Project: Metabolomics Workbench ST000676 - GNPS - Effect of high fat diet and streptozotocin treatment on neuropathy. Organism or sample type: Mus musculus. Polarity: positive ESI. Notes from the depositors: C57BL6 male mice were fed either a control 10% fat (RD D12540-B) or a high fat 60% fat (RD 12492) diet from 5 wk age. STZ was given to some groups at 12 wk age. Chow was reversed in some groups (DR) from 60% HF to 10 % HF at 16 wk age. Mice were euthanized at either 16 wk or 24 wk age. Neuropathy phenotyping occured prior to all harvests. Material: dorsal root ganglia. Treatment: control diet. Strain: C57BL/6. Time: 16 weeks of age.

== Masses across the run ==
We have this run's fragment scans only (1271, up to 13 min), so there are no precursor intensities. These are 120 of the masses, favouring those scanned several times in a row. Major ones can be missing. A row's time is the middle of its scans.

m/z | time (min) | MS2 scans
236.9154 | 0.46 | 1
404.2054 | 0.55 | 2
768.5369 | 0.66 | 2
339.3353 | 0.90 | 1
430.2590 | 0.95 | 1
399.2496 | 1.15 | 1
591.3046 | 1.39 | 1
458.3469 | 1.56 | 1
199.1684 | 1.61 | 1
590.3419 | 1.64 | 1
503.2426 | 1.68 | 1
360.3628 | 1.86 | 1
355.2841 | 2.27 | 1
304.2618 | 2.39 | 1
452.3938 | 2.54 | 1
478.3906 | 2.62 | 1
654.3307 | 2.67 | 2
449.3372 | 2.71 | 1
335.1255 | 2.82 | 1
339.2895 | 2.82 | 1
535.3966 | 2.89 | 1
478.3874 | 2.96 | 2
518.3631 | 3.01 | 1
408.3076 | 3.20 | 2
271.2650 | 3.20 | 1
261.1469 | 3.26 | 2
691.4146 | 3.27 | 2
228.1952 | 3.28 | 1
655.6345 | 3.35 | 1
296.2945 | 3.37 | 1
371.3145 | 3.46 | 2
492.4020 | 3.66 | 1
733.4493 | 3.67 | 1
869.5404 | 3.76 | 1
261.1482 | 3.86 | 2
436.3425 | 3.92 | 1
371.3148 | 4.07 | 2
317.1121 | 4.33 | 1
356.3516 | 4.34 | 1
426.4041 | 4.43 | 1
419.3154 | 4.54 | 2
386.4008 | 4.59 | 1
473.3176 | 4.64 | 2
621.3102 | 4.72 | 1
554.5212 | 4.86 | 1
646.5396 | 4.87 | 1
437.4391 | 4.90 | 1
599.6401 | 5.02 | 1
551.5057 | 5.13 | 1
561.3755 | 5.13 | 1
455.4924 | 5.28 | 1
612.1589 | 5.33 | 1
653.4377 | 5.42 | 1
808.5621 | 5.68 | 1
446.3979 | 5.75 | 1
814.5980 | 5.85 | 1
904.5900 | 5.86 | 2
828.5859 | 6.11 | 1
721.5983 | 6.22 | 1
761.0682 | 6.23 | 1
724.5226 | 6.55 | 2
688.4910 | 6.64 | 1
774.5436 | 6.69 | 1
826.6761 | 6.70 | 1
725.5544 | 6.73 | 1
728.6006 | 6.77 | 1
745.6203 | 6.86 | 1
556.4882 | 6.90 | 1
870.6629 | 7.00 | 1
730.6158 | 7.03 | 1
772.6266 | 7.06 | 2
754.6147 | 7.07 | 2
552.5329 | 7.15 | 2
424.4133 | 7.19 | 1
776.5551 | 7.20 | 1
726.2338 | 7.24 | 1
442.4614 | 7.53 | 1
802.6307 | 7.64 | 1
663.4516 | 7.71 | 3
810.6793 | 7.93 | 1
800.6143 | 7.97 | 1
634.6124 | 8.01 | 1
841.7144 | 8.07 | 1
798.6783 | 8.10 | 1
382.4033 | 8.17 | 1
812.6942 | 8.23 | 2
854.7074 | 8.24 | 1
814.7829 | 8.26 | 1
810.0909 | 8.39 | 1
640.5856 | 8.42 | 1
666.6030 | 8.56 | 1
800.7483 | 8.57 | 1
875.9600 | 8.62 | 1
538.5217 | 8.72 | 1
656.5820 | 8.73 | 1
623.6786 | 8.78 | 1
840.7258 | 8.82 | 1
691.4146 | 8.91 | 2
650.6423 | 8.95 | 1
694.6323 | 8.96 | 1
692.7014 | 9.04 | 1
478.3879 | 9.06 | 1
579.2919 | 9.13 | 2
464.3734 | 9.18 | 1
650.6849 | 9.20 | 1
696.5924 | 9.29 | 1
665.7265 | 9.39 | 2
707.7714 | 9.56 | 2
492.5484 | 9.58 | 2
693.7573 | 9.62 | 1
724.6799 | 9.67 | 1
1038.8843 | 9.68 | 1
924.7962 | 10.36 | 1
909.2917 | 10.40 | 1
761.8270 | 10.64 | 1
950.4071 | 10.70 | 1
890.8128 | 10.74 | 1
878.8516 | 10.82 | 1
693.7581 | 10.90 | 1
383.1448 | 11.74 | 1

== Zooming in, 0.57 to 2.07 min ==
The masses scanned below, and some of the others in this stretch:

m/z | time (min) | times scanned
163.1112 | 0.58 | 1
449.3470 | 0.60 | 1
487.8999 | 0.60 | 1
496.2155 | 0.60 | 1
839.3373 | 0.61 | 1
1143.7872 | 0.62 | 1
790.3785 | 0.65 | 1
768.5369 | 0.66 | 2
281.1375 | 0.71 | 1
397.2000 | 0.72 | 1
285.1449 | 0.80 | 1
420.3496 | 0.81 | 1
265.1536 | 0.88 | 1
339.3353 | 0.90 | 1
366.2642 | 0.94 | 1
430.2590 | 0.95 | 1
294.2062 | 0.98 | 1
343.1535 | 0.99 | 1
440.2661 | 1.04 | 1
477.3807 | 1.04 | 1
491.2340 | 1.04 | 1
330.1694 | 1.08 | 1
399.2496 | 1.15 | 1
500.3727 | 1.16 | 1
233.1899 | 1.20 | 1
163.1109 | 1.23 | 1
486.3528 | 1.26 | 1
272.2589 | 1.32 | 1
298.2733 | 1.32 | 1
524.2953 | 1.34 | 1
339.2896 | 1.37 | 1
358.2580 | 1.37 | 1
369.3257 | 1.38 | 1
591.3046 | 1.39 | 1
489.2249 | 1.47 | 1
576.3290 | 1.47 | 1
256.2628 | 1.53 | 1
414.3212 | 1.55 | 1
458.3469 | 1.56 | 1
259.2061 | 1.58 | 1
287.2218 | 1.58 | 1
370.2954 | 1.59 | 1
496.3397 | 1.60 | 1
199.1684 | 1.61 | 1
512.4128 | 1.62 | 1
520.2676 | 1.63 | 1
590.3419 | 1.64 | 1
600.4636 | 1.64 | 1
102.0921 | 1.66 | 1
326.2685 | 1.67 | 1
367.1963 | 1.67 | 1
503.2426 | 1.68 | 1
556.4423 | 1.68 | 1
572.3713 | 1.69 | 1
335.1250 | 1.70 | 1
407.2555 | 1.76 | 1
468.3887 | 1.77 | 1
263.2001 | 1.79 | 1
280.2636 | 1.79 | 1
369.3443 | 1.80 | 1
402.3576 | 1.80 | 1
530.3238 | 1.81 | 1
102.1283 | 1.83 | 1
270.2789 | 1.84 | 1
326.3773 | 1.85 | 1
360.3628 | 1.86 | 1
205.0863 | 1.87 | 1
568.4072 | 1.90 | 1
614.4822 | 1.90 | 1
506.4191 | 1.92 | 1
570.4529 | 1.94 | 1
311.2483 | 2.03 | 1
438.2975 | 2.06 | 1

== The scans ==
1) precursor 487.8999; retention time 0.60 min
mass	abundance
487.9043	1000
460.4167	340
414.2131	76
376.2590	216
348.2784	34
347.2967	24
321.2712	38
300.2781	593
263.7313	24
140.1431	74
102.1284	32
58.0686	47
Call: By mass alone: 140.1431 C9H18N+, 102.1284 C6H16N+.

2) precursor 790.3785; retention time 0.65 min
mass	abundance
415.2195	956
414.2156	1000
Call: C44H56NO12+; most likely C22H26O6 as [2M+NH4]+. No structure assigned. Another ion of the same compound would help confirm this. Estimated probability 0.90.
Annotated peaks:
  m/z 414.2156 C28H30O3+•

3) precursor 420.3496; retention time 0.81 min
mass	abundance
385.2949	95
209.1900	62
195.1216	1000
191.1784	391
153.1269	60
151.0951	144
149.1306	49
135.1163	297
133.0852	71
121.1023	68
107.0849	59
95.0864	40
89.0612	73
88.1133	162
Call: By mass alone: 135.1163 C10H15+, 107.0849 C8H11+.

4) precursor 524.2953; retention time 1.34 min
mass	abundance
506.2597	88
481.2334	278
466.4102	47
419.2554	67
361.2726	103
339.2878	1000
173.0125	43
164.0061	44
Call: The ion is C24H47NO9P+. Estimated probability 1.00. Class: Glycerophospholipids.
Annotated peaks:
  m/z 339.2878 C21H39O3+
  m/z 361.2726 C23H37O3+
  m/z 419.2554 C21H40O6P+

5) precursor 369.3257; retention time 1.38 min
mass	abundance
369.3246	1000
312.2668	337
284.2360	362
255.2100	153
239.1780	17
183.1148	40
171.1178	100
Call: C25H41N2+; most likely C25H40N2 as [M+H]+. No structure assigned. Estimated probability 0.89.
Annotated peaks:
  m/z 171.1178 C13H15+
  m/z 239.1780 C18H23+
  m/z 255.2100 C19H27+
  m/z 284.2360 C20H30N+ (C5H11N lost)
  m/z 312.2668 C22H34N+ (C3H7N lost)
  m/z 369.3246 C25H41N2+ (precursor)

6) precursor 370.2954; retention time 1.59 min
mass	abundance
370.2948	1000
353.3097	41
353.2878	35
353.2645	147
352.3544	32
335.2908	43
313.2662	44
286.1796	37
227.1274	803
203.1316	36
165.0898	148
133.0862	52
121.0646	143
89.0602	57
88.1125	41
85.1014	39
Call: Tentatively CCCCCCC(C)(C)c1ccc(OCCOCCOCCO)cc1 or a related isomer (C21H36O4, [M+NH4]+). Estimated probability 0.51.
Possible structures for C21H36O4 [M+NH4]+ (probability):
  CCCCCCC(C)(C)c1ccc(OCCOCCOCCO)cc1 (43%)
  2-[2-[2-(4-nonylphenoxy)ethoxy]ethoxy]ethanol, CCCCCCCCCc1ccc(OCCOCCOCCO)cc1 (3%)
  not listed (54%)
Annotated peaks:
  m/z 85.1014 C6H13+
  m/z 121.0646 C8H9O+
  m/z 165.0898 C10H13O2+
  m/z 227.1274 C12H19O4+
  m/z 370.2948 C21H40NO4+ (precursor)

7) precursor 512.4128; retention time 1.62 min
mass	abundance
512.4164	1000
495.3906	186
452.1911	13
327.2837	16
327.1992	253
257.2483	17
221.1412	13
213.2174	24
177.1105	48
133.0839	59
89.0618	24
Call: Ion formula probably C26H58NO8+. A better scan would help confirm this. Estimated probability 0.66.
Possible structures for C26H54O8 [M+NH4]+ (probability):
  Dodecylheptaglycol, CCCCCCCCCCCCOCCOCCOCCOCCOCCOCCOCCO (41%)
  not listed (59%)
Annotated peaks:
  m/z 257.2483 C16H33O2+
  m/z 327.1992 C14H31O8+
  m/z 495.3906 C26H55O8+ (NH3 lost)
  m/z 512.4164 C26H58NO8+ (precursor)

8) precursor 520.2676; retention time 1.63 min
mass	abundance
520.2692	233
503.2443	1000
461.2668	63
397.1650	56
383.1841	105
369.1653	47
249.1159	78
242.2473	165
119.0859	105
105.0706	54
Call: Ion formula probably C31H38NO6+. Estimated probability 0.58.
Annotated peaks:
  m/z 105.0706 C8H9+
  m/z 119.0859 C9H11+
  m/z 383.1841 C23H27O5+
  m/z 397.1650 C23H25O6+
  m/z 461.2668 C30H37O4+ (CHNO2 lost)
  m/z 503.2443 C31H35O6+ (NH3 lost)
  m/z 520.2692 C31H38NO6+ (precursor)

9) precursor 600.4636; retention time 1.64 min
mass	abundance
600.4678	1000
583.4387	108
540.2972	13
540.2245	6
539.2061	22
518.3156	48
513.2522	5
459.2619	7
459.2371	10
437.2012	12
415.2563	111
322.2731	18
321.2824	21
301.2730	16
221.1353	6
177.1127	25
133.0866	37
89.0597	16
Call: The ion is C30H66NO10+.

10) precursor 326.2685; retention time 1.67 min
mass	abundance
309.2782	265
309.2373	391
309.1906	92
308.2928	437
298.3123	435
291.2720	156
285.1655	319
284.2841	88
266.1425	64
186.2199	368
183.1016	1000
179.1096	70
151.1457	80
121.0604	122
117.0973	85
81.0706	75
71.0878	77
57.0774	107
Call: Tentatively 2-[2-(4-nonylphenoxy)ethoxy]ethanol, CCCCCCCCCc1ccc(OCCOCCO)cc1 (C19H32O3, [M+NH4]+).

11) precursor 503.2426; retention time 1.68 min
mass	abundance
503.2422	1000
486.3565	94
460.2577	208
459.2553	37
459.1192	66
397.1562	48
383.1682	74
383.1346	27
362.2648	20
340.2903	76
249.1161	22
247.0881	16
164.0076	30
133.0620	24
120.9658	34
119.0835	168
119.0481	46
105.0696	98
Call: Losses from the precursor: CO2 to 459.2553. By mass alone: 105.0696 C8H9+.

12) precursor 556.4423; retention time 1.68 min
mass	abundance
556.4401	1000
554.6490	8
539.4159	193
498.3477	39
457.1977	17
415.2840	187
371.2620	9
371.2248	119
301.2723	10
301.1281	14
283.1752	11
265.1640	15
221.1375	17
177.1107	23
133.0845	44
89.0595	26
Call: Tentatively Octaethylene glycol monododecyl ether, CCCCCCCCCCCCOCCOCCOCCOCCOCCOCCOCCOCCO or a related isomer (C28H58O9, [M+NH4]+). Estimated probability 0.67. Class: Organooxygen compounds.
Annotated peaks:
  m/z 89.0595 C4H9O2+
  m/z 177.1107 C8H17O4+
  m/z 221.1375 C10H21O5+
  m/z 265.1640 C12H25O6+
  m/z 283.1752 C12H27O7+
  m/z 301.2723 C18H37O3+
  m/z 371.2248 C16H35O9+
  m/z 539.4159 C28H59O9+ (NH3 lost)
  m/z 556.4401 C28H62NO9+ (precursor)

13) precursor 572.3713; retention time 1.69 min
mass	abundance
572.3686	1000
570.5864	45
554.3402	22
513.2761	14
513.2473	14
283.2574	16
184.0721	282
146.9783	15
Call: Ion formula probably C30H55NO7P+. A better scan would help confirm this. Estimated probability 0.89.
Annotated peaks:
  m/z 184.0721 C5H15NO4P+
  m/z 572.3686 C30H55NO7P+ (precursor)

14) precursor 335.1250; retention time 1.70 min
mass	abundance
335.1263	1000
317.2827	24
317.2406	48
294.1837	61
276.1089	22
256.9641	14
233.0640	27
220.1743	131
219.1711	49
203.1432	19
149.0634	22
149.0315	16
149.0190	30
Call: Ion formula probably C19H20NaO4+. Another ion of the same compound would help confirm this.

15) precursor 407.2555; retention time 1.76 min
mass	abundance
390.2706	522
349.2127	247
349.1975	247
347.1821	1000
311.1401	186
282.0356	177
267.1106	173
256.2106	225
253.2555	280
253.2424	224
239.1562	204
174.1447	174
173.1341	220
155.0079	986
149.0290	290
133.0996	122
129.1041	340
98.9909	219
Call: Not annotated.

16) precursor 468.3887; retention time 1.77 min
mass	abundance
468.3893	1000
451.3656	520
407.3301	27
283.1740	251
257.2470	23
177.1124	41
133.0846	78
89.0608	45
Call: The ion is C24H54NO7+. A better scan would help confirm this.

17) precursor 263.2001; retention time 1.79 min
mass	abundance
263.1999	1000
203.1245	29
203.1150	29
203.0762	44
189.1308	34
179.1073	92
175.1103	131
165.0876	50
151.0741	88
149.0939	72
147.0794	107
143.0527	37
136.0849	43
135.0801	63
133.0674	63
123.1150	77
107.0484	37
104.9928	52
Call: The ion is C17H27O2+. A better scan would help confirm this.

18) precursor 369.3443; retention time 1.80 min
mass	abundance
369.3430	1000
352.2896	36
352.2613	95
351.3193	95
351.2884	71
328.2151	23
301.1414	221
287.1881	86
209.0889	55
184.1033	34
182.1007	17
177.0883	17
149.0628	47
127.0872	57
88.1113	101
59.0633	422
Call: By mass alone: 127.0872 C6H11N2O+, 88.1113 C5H14N+.

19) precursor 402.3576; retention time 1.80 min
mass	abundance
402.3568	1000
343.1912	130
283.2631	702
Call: Ion formula probably C23H48NO4+. Estimated probability 0.51.
Annotated peaks:
  m/z 283.2631 C18H35O2+
  m/z 402.3568 C23H48NO4+ (precursor)

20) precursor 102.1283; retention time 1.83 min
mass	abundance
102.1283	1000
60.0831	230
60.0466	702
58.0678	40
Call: Ion formula probably C6H16N+.

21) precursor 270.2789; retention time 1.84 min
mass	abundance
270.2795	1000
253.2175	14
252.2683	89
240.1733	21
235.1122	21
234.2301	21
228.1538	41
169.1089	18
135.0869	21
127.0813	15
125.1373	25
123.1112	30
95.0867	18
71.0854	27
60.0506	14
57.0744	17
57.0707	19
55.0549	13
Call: C17H36NO+; most likely C17H35NO as [M+H]+. No structure assigned.

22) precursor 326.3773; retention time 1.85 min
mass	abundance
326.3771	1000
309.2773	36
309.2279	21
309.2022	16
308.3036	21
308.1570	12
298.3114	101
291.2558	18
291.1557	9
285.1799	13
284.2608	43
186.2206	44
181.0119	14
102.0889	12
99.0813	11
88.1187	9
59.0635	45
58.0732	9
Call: Ion formula probably C22H48N+.

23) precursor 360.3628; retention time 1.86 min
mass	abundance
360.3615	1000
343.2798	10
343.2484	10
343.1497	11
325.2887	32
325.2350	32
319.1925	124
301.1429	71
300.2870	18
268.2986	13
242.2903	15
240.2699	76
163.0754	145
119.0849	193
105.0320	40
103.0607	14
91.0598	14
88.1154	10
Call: Tentatively (4-ethylphenyl)methyl-dimethyl-tetradecylazanium, CCCCCCCCCCCCCC[N+](C)(C)Cc1ccc(CC)cc1 or a related isomer (C25H46N, [M]+).

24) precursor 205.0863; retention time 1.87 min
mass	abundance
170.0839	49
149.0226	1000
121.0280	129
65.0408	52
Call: [M+H-H2O]+ of C12H14O4; probably Monobutyl phthalate, CCCCOC(=O)c1ccccc1C(=O)O or a near isomer. Estimated probability 0.80.
Possible structures for C12H14O4 [M+H-H2O]+ (probability):
  Monobutyl phthalate, CCCCOC(=O)c1ccccc1C(=O)O (38%)
  not listed (62%)
Annotated peaks:
  m/z 121.0280 C7H5O2+ (C5H8O lost)
  m/z 149.0226 C8H5O3+ (C4H8 lost)

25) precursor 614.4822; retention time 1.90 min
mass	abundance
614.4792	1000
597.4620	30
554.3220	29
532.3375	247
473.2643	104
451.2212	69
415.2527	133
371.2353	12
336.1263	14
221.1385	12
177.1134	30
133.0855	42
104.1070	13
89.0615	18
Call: Ion formula probably C31H68NO10+. A better scan would help confirm this.

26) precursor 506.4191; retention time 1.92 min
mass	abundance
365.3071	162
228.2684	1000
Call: Ion formula probably C31H56NO4+. Estimated probability 0.73.
Annotated peaks:
  m/z 228.2684 C15H34N+
  m/z 365.3071 C23H41O3+

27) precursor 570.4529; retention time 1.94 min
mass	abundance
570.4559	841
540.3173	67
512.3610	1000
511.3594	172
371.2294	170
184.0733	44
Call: C29H64NO9+; most likely C29H60O9 as [M+NH4]+. No structure assigned. Some main peaks are unassigned, so the spectrum may be mixed.

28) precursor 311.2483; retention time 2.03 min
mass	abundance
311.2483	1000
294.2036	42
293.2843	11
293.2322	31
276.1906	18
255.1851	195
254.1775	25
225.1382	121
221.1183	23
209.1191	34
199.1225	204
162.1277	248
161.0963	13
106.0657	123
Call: C21H31N2+; most likely C21H30N2 as [M+H]+. No structure assigned. A better scan would help confirm this. Estimated probability 0.72.
Possible structures for C21H30N2 [M+H]+ (probability):
  N-butan-2-yl-4-[[4-(butan-2-ylamino)phenyl]methyl]aniline, CCC(C)Nc1ccc(Cc2ccc(NC(C)CC)cc2)cc1 (47%)
  4-[(4-amino-3-butan-2-ylphenyl)methyl]-2-butan-2-ylaniline, CCC(C)c1cc(Cc2ccc(N)c(C(C)CC)c2)ccc1N (3%)
  not listed (50%)
Annotated peaks:
  m/z 106.0657 C7H8N+
  m/z 162.1277 C11H16N+
  m/z 199.1225 C13H15N2+
  m/z 209.1191 C15H15N+•
  m/z 225.1382 C15H17N2+ (C6H14 lost)
  m/z 254.1775 C17H22N2+•
  m/z 255.1851 C17H23N2+ (C4H8 lost)
  m/z 311.2483 C21H31N2+ (precursor)

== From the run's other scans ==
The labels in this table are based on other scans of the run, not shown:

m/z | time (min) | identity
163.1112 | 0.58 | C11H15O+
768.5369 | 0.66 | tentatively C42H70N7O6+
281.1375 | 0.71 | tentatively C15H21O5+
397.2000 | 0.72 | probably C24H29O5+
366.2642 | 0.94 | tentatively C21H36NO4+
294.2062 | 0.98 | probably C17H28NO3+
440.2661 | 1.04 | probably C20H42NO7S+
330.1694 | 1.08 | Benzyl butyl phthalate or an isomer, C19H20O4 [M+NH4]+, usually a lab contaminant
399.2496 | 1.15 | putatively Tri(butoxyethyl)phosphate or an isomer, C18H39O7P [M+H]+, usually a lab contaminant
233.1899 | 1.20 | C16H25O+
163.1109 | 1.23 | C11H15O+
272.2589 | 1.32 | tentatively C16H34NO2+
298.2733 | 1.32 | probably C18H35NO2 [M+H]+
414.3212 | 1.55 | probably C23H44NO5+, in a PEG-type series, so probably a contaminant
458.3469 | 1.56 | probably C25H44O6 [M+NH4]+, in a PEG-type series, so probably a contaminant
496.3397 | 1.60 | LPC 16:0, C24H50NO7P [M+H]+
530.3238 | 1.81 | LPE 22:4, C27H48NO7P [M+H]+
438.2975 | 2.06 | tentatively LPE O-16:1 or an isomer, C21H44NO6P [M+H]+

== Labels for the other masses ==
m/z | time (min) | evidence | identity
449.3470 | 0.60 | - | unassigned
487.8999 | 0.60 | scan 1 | unassigned
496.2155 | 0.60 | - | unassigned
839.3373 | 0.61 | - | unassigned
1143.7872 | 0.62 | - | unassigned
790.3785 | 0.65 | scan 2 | probably C22H26O6 [2M+NH4]+
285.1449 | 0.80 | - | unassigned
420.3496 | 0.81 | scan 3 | unassigned
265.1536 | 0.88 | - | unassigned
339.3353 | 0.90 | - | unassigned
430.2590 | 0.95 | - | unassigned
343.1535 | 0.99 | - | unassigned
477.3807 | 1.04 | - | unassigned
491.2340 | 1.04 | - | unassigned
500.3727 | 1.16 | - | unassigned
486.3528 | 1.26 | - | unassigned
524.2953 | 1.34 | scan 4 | C24H47NO9P+
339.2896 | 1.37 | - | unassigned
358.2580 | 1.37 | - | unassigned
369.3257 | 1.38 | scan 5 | probably C25H40N2 [M+H]+
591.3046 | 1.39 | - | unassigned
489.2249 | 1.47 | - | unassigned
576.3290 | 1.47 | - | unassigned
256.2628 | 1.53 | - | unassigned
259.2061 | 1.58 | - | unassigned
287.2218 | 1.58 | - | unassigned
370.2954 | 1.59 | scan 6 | tentatively CCCCCCC(C)(C)c1ccc(OCCOCCOCCO)cc1 or an isomer, C21H36O4 [M+NH4]+, usually a lab contaminant
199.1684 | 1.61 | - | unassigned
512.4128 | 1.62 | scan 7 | tentatively C26H58NO8+
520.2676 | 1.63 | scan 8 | tentatively C31H38NO6+
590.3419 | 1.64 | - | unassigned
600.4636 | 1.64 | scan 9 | probably C30H66NO10+
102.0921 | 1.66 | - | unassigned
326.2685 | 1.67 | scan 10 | tentatively 2-[2-(4-nonylphenoxy)ethoxy]ethanol, C19H32O3 [M+NH4]+, usually a lab contaminant
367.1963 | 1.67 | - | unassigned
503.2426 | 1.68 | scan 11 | unassigned
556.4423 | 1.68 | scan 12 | tentatively Octaethylene glycol monododecyl ether or an isomer, C28H58O9 [M+NH4]+, usually a lab contaminant
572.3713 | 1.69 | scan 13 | tentatively C30H55NO7P+
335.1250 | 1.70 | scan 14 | tentatively C19H20NaO4+
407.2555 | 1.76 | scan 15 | unassigned
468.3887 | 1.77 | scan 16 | probably C24H54NO7+
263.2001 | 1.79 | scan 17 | probably C17H27O2+
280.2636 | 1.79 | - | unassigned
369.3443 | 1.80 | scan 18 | unassigned
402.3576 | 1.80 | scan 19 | tentatively C23H48NO4+
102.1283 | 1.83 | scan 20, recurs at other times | tentatively C6H16N+ (perhaps background, or a peak's tail)
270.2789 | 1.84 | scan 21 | probably C17H35NO [M+H]+
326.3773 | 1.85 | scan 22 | tentatively C22H48N+
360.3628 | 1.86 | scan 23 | tentatively (4-ethylphenyl)methyl-dimethyl-tetradecylazanium or an isomer, C25H46N [M]+, usually a lab contaminant
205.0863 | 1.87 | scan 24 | likely Monobutyl phthalate or an isomer, C12H14O4 [M+H-H2O]+, usually a lab contaminant
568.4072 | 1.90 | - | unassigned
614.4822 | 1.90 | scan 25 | tentatively C31H68NO10+
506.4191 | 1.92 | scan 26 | tentatively C31H56NO4+
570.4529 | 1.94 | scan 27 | probably C29H60O9 [M+NH4]+ (the spectrum may be mixed)
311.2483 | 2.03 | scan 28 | probably C21H30N2 [M+H]+